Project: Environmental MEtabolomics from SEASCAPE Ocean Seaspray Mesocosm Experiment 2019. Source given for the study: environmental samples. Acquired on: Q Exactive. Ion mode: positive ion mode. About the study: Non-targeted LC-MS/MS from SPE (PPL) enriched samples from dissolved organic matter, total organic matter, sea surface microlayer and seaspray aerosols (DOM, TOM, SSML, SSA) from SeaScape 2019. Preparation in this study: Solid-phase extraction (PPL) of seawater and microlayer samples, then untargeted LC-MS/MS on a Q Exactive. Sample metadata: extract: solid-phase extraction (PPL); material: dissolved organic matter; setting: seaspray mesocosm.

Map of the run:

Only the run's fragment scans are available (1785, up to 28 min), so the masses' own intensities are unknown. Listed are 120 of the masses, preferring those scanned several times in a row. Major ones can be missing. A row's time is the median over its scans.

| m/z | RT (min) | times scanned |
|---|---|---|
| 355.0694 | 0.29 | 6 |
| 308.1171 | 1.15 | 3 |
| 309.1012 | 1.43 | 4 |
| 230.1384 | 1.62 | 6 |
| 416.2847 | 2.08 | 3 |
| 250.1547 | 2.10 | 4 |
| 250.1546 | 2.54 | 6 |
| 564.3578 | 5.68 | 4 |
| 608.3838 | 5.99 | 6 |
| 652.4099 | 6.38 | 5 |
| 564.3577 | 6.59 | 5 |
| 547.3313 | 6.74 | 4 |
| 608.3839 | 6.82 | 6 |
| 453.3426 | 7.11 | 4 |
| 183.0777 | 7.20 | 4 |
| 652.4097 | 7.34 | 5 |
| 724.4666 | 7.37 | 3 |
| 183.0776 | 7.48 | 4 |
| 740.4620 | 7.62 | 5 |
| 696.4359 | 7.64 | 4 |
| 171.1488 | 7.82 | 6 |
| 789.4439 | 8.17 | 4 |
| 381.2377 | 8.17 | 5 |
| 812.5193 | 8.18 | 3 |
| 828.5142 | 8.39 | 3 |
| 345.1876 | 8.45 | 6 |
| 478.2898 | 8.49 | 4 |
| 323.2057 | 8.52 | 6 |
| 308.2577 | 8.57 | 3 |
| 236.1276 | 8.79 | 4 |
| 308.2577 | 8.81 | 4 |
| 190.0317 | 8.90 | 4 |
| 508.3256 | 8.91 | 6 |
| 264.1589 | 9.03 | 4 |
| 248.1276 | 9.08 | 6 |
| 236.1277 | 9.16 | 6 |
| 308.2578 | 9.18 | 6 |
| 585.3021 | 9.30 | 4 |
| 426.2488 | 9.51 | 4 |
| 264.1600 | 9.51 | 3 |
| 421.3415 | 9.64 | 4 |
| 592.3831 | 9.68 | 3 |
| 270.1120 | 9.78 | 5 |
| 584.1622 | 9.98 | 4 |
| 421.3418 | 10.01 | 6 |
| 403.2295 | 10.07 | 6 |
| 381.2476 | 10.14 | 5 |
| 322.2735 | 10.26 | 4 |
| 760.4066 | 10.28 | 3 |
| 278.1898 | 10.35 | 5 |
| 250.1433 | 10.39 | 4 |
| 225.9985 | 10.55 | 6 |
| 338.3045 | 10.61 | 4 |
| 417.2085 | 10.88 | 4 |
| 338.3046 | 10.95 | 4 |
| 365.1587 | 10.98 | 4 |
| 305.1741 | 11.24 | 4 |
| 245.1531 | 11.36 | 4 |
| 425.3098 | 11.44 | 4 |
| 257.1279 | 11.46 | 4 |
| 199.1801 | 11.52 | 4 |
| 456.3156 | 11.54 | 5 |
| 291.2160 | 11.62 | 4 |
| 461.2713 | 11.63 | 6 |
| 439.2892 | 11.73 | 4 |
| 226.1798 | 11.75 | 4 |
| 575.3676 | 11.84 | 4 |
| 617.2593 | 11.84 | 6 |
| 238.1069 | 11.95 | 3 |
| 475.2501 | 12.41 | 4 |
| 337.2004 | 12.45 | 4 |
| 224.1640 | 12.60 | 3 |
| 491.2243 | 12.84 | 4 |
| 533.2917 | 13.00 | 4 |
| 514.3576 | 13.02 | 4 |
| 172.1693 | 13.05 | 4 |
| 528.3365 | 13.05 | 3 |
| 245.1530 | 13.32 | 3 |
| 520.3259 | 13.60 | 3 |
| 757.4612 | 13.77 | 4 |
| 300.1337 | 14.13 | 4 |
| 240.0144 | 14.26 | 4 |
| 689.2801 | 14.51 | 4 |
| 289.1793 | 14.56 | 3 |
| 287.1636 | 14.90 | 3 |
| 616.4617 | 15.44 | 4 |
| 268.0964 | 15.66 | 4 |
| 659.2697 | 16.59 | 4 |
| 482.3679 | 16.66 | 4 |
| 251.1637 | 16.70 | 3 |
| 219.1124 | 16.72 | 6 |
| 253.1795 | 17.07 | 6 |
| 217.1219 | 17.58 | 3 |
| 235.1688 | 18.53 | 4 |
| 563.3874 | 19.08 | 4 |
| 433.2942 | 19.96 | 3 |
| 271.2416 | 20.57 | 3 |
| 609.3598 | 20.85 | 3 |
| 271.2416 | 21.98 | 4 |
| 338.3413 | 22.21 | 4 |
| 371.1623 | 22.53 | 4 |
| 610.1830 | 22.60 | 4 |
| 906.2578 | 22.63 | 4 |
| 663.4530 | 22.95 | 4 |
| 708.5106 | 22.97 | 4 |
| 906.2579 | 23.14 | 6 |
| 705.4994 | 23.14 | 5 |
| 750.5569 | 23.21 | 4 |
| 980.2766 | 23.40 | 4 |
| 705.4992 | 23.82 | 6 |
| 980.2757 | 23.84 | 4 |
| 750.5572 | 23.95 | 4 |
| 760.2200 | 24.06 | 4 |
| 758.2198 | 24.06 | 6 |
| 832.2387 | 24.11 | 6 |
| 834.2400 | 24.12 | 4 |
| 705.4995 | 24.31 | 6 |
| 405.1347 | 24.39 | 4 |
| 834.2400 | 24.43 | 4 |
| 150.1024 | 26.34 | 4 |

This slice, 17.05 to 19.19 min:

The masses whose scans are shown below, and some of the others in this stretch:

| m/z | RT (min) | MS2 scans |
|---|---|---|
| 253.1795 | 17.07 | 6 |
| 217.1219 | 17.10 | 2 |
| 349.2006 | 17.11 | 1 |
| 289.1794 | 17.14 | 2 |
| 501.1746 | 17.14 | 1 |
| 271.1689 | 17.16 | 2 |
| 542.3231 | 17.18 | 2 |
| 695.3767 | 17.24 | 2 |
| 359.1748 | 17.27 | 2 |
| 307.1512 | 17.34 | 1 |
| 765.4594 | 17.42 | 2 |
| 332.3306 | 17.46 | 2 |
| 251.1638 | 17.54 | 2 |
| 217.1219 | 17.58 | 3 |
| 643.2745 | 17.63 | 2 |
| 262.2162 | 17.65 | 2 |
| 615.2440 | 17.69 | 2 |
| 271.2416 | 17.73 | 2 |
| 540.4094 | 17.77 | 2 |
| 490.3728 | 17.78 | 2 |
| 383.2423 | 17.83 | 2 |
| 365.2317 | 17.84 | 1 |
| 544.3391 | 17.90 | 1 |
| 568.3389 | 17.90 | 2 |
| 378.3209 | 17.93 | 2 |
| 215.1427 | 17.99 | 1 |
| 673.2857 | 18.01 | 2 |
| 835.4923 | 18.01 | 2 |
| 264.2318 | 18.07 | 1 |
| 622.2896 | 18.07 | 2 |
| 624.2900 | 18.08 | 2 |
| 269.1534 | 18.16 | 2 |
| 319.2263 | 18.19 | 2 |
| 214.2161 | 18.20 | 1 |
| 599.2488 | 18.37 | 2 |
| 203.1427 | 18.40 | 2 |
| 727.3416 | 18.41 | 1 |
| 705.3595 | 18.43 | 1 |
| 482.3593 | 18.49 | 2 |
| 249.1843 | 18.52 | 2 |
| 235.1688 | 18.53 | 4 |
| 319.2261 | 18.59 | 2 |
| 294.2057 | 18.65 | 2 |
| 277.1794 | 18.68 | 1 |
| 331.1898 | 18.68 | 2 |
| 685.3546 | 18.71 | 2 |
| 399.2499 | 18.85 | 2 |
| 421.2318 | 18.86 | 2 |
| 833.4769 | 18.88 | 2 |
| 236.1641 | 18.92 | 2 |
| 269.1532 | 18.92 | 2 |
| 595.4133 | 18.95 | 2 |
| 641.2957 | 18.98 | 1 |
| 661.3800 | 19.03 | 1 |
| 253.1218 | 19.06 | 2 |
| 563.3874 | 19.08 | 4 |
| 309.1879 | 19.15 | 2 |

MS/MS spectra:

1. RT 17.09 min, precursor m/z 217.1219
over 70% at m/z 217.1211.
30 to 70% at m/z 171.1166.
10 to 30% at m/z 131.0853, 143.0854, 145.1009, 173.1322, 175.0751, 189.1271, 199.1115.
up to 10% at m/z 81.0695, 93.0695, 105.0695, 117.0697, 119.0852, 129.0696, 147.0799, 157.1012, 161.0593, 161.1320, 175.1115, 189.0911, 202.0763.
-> The ion is C14H17O2+.
Fragment ions: 217.1211: precursor | 199.1115: C14H15O+ | 189.1271: C13H17O+ | 189.0911: C12H13O2+ | 175.1115: C12H15O+ | 175.0751: C11H11O2+ | 173.1322: C13H17+ | 171.1166: C13H15+ | 161.1320: C12H17+ | 161.0593: C10H9O2+ | 157.1012: C12H13+ | 147.0799: C10H11O+ | 145.1009: C11H13+ | 143.0854: C11H11+ | 131.0853: C10H11+ | 129.0696: C10H9+ | 119.0852: C9H11+ | 117.0697: C9H9+ | 105.0695: C8H9+ | 93.0695: C7H9+ | 81.0695: C6H9+

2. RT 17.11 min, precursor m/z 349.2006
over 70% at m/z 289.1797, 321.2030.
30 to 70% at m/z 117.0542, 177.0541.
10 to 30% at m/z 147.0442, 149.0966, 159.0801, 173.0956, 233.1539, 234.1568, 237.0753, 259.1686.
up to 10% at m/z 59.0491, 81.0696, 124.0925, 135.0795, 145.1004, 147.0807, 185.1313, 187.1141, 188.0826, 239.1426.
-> The ion is C20H29O5+.
Fragment ions: 289.1797: C18H25O3+ | 259.1686: C17H23O2+ | 239.1426: C17H19O+ | 237.0753: C12H13O5+ | 233.1539: C15H21O2+ | 185.1313: C14H17+ | 177.0541: C10H9O3+ | 173.0956: C12H13O+ | 159.0801: C11H11O+ | 149.0966: C10H13O+ | 147.0807: C10H11O+ | 147.0442: C9H7O2+ | 145.1004: C11H13+ | 135.0795: C9H11O+ | 117.0542: C5H9O3+ | 81.0696: C6H9+ | 59.0491: C3H7O+

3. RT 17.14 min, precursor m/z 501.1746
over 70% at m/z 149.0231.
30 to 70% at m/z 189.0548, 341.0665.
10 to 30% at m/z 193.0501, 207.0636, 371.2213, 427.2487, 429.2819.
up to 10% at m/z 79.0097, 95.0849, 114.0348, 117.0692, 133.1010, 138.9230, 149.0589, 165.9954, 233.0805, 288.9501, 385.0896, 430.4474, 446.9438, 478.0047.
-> C26H29O10+; most likely C26H28O10 as [M+H]+. No structure assigned. This scan alone may not settle the call.
Fragment ions: 233.0805: C13H13O4+ | 189.0548: C11H9O3+ | 149.0589: C9H9O2+ | 149.0231: C8H5O3+ | 133.1010: C10H13+ | 117.0692: C9H9+ | 95.0849: C7H11+

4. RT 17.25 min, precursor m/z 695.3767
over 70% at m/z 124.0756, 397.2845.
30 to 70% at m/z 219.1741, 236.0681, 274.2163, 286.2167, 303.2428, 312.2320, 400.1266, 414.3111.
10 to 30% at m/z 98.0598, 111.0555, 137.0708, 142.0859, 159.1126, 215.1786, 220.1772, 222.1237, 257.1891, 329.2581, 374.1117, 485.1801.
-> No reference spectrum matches. Formula: undetermined. By mass alone: 159.1126 C7H15N2O2+, 142.0859 C7H12NO2+, 137.0708 C7H9N2O+, 124.0756 C7H10NO+, 98.0598 C5H8NO+.

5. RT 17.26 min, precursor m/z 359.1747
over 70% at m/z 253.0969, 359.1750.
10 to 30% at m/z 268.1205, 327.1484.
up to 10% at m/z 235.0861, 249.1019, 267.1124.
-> C23H23N2O2+; most likely C23H22N2O2 as [M+H]+. No structure assigned.
Fragment ions: 359.1750: precursor | 327.1484: C22H19N2O+ | 268.1205: C16H16N2O2+• | 253.0969: C15H13N2O2+ | 249.1019: C16H13N2O+ | 235.0861: C15H11N2O+

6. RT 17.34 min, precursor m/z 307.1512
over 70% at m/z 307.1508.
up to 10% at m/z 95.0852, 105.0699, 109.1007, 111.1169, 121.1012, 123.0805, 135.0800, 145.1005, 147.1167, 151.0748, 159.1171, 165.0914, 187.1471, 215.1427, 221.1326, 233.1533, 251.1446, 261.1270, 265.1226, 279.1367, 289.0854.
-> Tentative composition C15H24NaO5+.
Fragment ions: 307.1508: precursor | 233.1533: C15H21O2+ | 215.1427: C15H19O+ | 187.1471: C14H19+ | 165.0914: C10H13O2+ | 159.1171: C12H15+ | 151.0748: C9H11O2+ | 147.1167: C11H15+ | 145.1005: C11H13+ | 135.0800: C9H11O+ | 123.0805: C8H11O+ | 121.1012: C9H13+ | 111.1169: C8H15+ | 109.1007: C8H13+ | 105.0699: C8H9+ | 95.0852: C7H11+

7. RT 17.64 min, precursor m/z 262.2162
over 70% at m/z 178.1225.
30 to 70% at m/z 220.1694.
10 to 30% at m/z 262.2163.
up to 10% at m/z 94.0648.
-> C17H28NO+; most likely C17H27NO as [M+H]+. No structure assigned.
Chance of each structure for C17H27NO [M+H]+: N-[2,6-di(propan-2-yl)phenyl]pentanamide, CCCCC(=O)Nc1c(C(C)C)cccc1C(C)C, p=0.28 | N-[2,6-di(propan-2-yl)phenyl]-3-methylbutanamide, CC(C)CC(=O)Nc1c(C(C)C)cccc1C(C)C, p=0.04 | none of these, p=0.68
Fragment ions: 262.2163: precursor | 220.1694: C14H22NO+ | 178.1225: C11H16NO+ | 94.0648: C6H8N+

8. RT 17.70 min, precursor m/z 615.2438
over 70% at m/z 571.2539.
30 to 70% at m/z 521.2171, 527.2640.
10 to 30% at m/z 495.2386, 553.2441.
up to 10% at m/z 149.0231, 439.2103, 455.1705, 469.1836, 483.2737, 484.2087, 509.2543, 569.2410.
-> C33H35N4O8+; most likely C33H34N4O8 as [M+H]+. No structure assigned. Likely class: Tetrapyrroles and derivatives.
Fragment ions: 571.2539: C32H35N4O6+ | 553.2441: C32H33N4O5+ | 527.2640: C31H35N4O4+ | 495.2386: C30H31N4O3+ | 483.2737: C30H35N4O2+ | 469.1836: C26H29O8+ | 439.2103: C26H31O6+ | 149.0231: C8H5O3+

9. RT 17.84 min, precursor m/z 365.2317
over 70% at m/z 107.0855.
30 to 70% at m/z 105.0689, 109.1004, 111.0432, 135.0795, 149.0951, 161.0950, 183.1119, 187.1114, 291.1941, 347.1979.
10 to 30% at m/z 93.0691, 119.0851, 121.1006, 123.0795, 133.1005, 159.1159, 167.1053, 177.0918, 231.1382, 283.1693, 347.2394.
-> C21H33O5+; most likely C21H32O5 as [M+H]+. No structure assigned.
Fragment ions: 291.1941: C18H27O3+ | 283.1693: C19H23O2+ | 231.1382: C15H19O2+ | 187.1114: C13H15O+ | 167.1053: C10H15O2+ | 161.0950: C11H13O+ | 159.1159: C12H15+ | 149.0951: C10H13O+ | 135.0795: C9H11O+ | 133.1005: C10H13+ | 123.0795: C8H11O+ | 121.1006: C9H13+ | 119.0851: C9H11+ | 111.0432: C6H7O2+ | 109.1004: C8H13+ | 107.0855: C8H11+ | 105.0689: C8H9+ | 93.0691: C7H9+

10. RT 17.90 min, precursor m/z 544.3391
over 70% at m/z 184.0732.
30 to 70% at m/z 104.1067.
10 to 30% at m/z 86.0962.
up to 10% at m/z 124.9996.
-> Fragments are those of a lysophosphatidylcholine. Mass fits LPC 20:4, C28H50NO7P, as [M+H]+.
Fragment ions: 184.0732: C5H15NO4P+ | 124.9996: C2H6O4P+ | 104.1067: C5H14NO+ | 86.0962: C5H12N+

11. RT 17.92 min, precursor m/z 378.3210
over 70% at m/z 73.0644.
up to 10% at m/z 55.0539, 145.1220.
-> The ion is C20H44NO5+.
Chance of each structure: 1,6,11,16,21-pentaoxacyclopentacosane, C1CCOCCCCOCCCCOCCCCOCCCCOC1 as [M+NH4]+, p=0.49 | 4-[4-[4-[4-(4-aminobutoxy)butoxy]butoxy]butoxy]butan-1-ol, NCCCCOCCCCOCCCCOCCCCOCCCCO as [M+H]+, p=0.06 | none of these, p=0.45
Fragment ions: 73.0644: C4H9O+ | 55.0539: C4H7+

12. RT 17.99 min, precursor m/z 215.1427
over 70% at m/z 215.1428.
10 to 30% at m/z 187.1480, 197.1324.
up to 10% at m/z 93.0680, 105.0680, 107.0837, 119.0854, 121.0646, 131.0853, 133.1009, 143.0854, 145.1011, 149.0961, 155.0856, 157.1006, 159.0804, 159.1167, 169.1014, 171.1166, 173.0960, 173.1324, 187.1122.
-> The ion is C15H19O+. Likely class: Prenol lipids.
Fragment ions: 215.1428: precursor | 197.1324: C15H17+ | 187.1480: C14H19+ | 187.1122: C13H15O+ | 173.1324: C13H17+ | 173.0960: C12H13O+ | 171.1166: C13H15+ | 169.1014: C13H13+ | 159.1167: C12H15+ | 159.0804: C11H11O+ | 157.1006: C12H13+ | 155.0856: C12H11+ | 149.0961: C10H13O+ | 145.1011: C11H13+ | 143.0854: C11H11+ | 133.1009: C10H13+ | 131.0853: C10H11+ | 121.0646: C8H9O+ | 119.0854: C9H11+

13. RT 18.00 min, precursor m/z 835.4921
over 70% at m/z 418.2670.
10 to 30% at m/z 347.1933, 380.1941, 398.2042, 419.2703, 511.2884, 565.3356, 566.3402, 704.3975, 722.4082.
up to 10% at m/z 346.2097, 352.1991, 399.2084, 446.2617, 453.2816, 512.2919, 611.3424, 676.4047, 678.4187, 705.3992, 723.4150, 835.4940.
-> C43H68N6NaO9+; most likely C43H68N6O9 as [M+Na]+. No structure assigned. Likely class: Peptidomimetics.
Fragment ions: 835.4940: precursor | 722.4082: C37H57N5NaO8+ | 704.3975: C37H55N5NaO7+ | 678.4187: C36H57N5NaO6+ | 446.2617: C22H37N3NaO5+ | 418.2670: C21H37N3NaO4+ | 398.2042: C20H29N3NaO4+ | 380.1941: C20H27N3NaO3+ | 352.1991: C19H27N3NaO2+ | 347.1933: C17H28N2NaO4+ | 346.2097: C17H29N3NaO3+

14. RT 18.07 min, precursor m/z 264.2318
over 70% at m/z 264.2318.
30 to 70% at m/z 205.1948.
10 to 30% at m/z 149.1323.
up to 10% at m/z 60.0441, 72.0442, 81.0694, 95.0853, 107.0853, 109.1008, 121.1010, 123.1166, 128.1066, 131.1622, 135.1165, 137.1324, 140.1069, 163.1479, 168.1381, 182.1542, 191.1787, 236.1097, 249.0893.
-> C17H30NO+; most likely C17H29NO as [M+H]+. No structure assigned. Likely class: Prenol lipids.
Chance of each structure for C17H29NO [M+H]+: N-[(2E,6E)-3,7,11-trimethyldodeca-2,6,10-trienyl]acetamide, CC(=O)NCC=C(C)CCC=C(C)CCC=C(C)C, p=0.41 | none of these, p=0.59
Fragment ions: 264.2318: precursor | 205.1948: C15H25+ | 191.1787: C14H23+ | 182.1542: C11H20NO+ | 149.1323: C11H17+ | 140.1069: C8H14NO+ | 137.1324: C10H17+ | 135.1165: C10H15+ | 128.1066: C7H14NO+ | 123.1166: C9H15+ | 121.1010: C9H13+ | 109.1008: C8H13+ | 107.0853: C8H11+ | 95.0853: C7H11+ | 81.0694: C6H9+ | 60.0441: C2H6NO+

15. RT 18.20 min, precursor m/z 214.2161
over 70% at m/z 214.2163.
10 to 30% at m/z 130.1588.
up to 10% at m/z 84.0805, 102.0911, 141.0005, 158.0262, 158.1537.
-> C13H28NO+; most likely C13H27NO as [M+H]+. No structure assigned.
Fragment ions: 214.2163: precursor | 158.1537: C9H20NO+ | 130.1588: C8H20N+ | 102.0911: C5H12NO+ | 84.0805: C5H10N+

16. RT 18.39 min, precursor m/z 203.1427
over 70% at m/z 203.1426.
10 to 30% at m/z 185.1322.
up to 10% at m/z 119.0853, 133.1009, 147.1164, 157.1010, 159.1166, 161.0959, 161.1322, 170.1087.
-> The ion is C14H19O+.
Fragment ions: 203.1426: precursor | 185.1322: C14H17+ | 170.1087: C13H14+• | 161.1322: C12H17+ | 159.1166: C12H15+ | 157.1010: C12H13+ | 133.1009: C10H13+ | 119.0853: C9H11+

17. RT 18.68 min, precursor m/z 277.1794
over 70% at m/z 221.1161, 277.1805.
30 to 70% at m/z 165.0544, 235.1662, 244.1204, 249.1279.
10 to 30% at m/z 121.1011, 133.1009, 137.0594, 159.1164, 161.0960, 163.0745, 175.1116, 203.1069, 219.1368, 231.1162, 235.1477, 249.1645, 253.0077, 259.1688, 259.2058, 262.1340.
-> The ion is C17H25O3+.
Fragment ions: 277.1805: precursor | 259.1688: C17H23O2+ | 221.1161: C13H17O3+ | 219.1368: C14H19O2+ | 203.1069: C13H15O2+ | 175.1116: C12H15O+ | 165.0544: C9H9O3+ | 163.0745: C10H11O2+ | 161.0960: C11H13O+ | 159.1164: C12H15+ | 137.0594: C8H9O2+ | 133.1009: C10H13+ | 121.1011: C9H13+

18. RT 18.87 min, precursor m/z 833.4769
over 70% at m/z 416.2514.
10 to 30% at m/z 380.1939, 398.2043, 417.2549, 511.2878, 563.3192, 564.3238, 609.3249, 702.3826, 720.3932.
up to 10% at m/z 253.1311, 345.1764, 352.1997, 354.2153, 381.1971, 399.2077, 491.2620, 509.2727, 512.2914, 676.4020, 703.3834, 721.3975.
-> C43H66N6NaO9+; most likely C43H66N6O9 as [M+Na]+. No structure assigned.
Fragment ions: 702.3826: C37H53N5NaO7+ | 676.4020: C36H55N5NaO6+ | 609.3249: C31H46N4NaO7+ | 416.2514: C21H35N3NaO4+ | 398.2043: C20H29N3NaO4+ | 380.1939: C20H27N3NaO3+ | 345.1764: C14H25N4O6+ | 253.1311: C14H18N2NaO+

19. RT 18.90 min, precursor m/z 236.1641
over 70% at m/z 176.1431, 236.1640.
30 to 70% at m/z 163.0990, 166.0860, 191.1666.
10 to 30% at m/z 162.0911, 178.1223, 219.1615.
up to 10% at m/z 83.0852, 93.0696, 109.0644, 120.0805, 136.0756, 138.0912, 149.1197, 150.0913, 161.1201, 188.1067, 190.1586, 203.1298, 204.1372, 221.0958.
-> C14H22NO2+; most likely C14H21NO2 as [M+H]+. No structure assigned.
Fragment ions: 236.1640: precursor | 219.1615: C14H21NO+• | 204.1372: C13H18NO+ | 191.1666: C13H21N+• | 190.1586: C13H20N+ | 188.1067: C12H14NO+ | 178.1223: C11H16NO+ | 176.1431: C12H18N+ | 166.0860: C9H12NO2+ | 163.0990: C10H13NO+• | 162.0911: C10H12NO+ | 150.0913: C9H12NO+ | 138.0912: C8H12NO+ | 136.0756: C8H10NO+ | 120.0805: C8H10N+ | 109.0644: C7H9O+ | 93.0696: C7H9+ | 83.0852: C6H11+

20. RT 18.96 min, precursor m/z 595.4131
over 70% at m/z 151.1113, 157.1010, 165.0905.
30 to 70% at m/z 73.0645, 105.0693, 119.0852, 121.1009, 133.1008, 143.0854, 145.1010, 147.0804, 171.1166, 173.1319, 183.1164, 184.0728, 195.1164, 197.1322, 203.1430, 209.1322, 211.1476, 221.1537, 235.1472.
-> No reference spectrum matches. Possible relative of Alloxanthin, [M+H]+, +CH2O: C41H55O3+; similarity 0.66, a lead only. Formula candidates: C41H55O3+, score 0.80; C33H59N2O5S+, score 0.11. Top candidate: [M+H]+ of C41H54O3. If C41H55O3+: peaks explained: 235.1472 C18H19+, 221.1537 C14H21O2+, 211.1476 C16H19+, 209.1322 C16H17+, 203.1430 C14H19O+, 197.1322 C15H17+, 195.1164 C15H15+, 183.1164 C14H15+, 173.1319 C13H17+, 171.1166 C13H15+, 165.0905 C10H13O2+, 157.1010 C12H13+, 151.1113 C10H15O+, 147.0804 C10H11O+, 145.1010 C11H13+, 143.0854 C11H11+, 133.1008 C10H13+, 121.1009 C9H13+, 119.0852 C9H11+, 105.0693 C8H9+, 73.0645 C4H9O+.

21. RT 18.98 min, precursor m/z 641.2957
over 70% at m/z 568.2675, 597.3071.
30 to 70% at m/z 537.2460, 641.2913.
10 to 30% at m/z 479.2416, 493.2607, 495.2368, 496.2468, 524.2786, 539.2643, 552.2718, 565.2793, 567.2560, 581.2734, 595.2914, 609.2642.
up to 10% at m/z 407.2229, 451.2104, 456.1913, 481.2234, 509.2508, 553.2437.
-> C36H41N4O7+; most likely C36H40N4O7 as [M+H]+. No structure assigned. Likely class: Tetrapyrroles and derivatives.
Chance of each structure for C36H40N4O7 [M+H]+: CCC1c2cc3[nH]c4c(c3C)C(=O)C(O)(C(=O)OC)c4c3nc(cc4[nH]c(cc(n2)C1C)c(C(C)=O)c4C)C(C)C3CCC(=O)OC, p=0.04 | CCC1=C(C)C2=CC3=NC(=C(C)C3=CO)C=C3NC(=C(CC(=O)OC)C4=NC(=CC1=N2)C(C)=C4C(=O)OC)C(CCC(=O)OC)C3C, p=0.03 | CCC1=C(C)C2=NC1=CC1=NC(=C(CC(=O)OC)C3=NC(=CC4=NC(=C2)C(C(C)O)=C4C)C(C)C3CCC(=O)OC)C(C(=O)O)=C1C (in silico), p=0.03 | none of these, p=0.90
Fragment ions: 641.2913: precursor | 597.3071: C35H41N4O5+ | 595.2914: C35H39N4O5+ | 581.2734: C34H37N4O5+ | 568.2675: C35H38NO6+ | 565.2793: C34H37N4O4+ | 553.2437: C32H33N4O5+ | 539.2643: C32H35N4O4+ | 537.2460: C29H35N3O7+• | 524.2786: C34H38NO4+ | 496.2468: C32H34NO4+ | 493.2607: C33H35NO3+• | 456.1913: C27H26N3O4+ | 407.2229: C27H27N4+

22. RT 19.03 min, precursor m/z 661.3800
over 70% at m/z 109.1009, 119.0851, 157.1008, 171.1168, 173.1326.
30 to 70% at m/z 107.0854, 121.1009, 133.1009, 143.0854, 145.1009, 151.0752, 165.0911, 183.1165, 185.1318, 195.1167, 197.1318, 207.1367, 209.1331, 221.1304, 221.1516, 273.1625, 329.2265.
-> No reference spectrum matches. Formula: undetermined. By mass alone: 173.1326 C13H17+, 171.1168 C13H15+, 165.0911 C10H13O2+, 157.1008 C12H13+, 151.0752 C9H11O2+, 145.1009 C11H13+, 143.0854 C11H11+, 133.1009 C10H13+, 121.1009 C9H13+, 119.0851 C9H11+, 109.1009 C8H13+, 107.0854 C8H11+.

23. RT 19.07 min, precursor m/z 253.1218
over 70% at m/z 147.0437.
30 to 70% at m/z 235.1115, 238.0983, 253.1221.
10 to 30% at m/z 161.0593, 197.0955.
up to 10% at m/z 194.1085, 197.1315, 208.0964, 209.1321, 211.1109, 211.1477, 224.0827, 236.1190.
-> The ion is C17H17O2+.
Fragment ions: 253.1221: precursor | 238.0983: C16H14O2+• | 235.1115: C17H15O+ | 211.1109: C15H15O+ | 209.1321: C16H17+ | 197.0955: C14H13O+ | 161.0593: C10H9O2+ | 147.0437: C9H7O2+

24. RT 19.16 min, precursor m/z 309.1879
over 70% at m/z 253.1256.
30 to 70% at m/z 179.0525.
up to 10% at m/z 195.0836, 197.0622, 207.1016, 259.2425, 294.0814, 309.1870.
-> Tentative composition C18H29O2S+.
Fragment ions: 309.1870: precursor | 253.1256: C14H21O2S+ | 179.0525: C10H11OS+

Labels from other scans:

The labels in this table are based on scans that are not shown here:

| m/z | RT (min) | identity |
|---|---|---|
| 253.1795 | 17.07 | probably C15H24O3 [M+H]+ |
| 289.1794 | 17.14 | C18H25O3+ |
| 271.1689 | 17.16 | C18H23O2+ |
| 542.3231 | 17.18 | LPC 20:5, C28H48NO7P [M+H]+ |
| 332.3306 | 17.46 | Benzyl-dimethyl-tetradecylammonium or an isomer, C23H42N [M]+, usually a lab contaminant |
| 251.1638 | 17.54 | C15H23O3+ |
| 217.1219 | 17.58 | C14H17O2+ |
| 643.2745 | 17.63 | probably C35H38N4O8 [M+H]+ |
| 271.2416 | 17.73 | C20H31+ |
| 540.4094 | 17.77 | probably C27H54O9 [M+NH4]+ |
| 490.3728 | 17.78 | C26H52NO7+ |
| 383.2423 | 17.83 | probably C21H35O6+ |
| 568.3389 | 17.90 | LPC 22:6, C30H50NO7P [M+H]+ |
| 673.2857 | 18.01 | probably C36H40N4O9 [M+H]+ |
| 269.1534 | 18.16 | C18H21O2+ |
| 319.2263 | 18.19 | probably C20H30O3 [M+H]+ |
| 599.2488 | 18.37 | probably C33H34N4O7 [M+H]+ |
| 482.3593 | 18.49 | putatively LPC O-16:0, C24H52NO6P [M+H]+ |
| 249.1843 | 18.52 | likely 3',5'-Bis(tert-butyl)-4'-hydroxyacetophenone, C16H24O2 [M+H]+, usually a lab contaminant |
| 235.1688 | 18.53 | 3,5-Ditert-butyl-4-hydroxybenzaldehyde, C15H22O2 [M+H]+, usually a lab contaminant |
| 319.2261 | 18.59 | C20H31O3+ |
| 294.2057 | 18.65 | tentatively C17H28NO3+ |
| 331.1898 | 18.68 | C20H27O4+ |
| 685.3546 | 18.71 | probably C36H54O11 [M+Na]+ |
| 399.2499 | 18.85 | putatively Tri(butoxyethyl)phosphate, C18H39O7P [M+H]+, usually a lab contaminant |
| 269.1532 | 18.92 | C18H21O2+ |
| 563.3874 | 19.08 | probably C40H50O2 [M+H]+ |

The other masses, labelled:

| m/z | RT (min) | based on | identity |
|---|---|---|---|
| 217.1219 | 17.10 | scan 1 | C14H17O2+ |
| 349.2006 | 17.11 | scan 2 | C20H29O5+ |
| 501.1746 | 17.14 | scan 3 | probably C26H28O10 [M+H]+ |
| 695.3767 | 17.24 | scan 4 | unlabelled |
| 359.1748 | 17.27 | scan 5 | probably C23H22N2O2 [M+H]+ |
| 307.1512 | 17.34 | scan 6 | tentatively C15H24NaO5+ |
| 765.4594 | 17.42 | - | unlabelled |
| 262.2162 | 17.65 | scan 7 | probably C17H27NO [M+H]+ |
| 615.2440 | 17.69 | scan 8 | probably C33H34N4O8 [M+H]+ |
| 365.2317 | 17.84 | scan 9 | probably C21H32O5 [M+H]+ |
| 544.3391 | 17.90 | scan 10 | LPC 20:4, C28H50NO7P [M+H]+ |
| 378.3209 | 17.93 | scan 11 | C20H44NO5+ |
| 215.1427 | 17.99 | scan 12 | C15H19O+ |
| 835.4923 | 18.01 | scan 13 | probably C43H68N6O9 [M+Na]+ |
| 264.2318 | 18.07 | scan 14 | probably C17H29NO [M+H]+ |
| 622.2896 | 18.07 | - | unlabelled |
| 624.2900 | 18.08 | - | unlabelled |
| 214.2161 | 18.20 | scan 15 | probably C13H27NO [M+H]+ |
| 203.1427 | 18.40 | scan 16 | C14H19O+ |
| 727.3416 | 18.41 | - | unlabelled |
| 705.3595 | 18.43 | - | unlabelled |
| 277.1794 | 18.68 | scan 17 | C17H25O3+ |
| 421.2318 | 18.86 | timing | probably [M+Na]+ of the molecule that gives 399.2499 (putatively Tri(butoxyethyl)phosphate), usually a lab contaminant |
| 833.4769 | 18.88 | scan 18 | probably C43H66N6O9 [M+Na]+ |
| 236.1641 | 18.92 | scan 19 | probably C14H21NO2 [M+H]+ |
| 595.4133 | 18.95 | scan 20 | unlabelled |
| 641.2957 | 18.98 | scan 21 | probably C36H40N4O7 [M+H]+ |
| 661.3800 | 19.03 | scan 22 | unlabelled |
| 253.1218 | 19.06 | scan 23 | C17H17O2+ |
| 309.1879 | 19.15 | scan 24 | tentatively C18H29O2S+ |

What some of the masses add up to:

- At 18.85 min, 2 masses probably come from one molecule, putatively Tri(butoxyethyl)phosphate (C18H39O7P), usually a lab contaminant: 399.2499 [M+H]+ and 421.2318 [M+Na]+.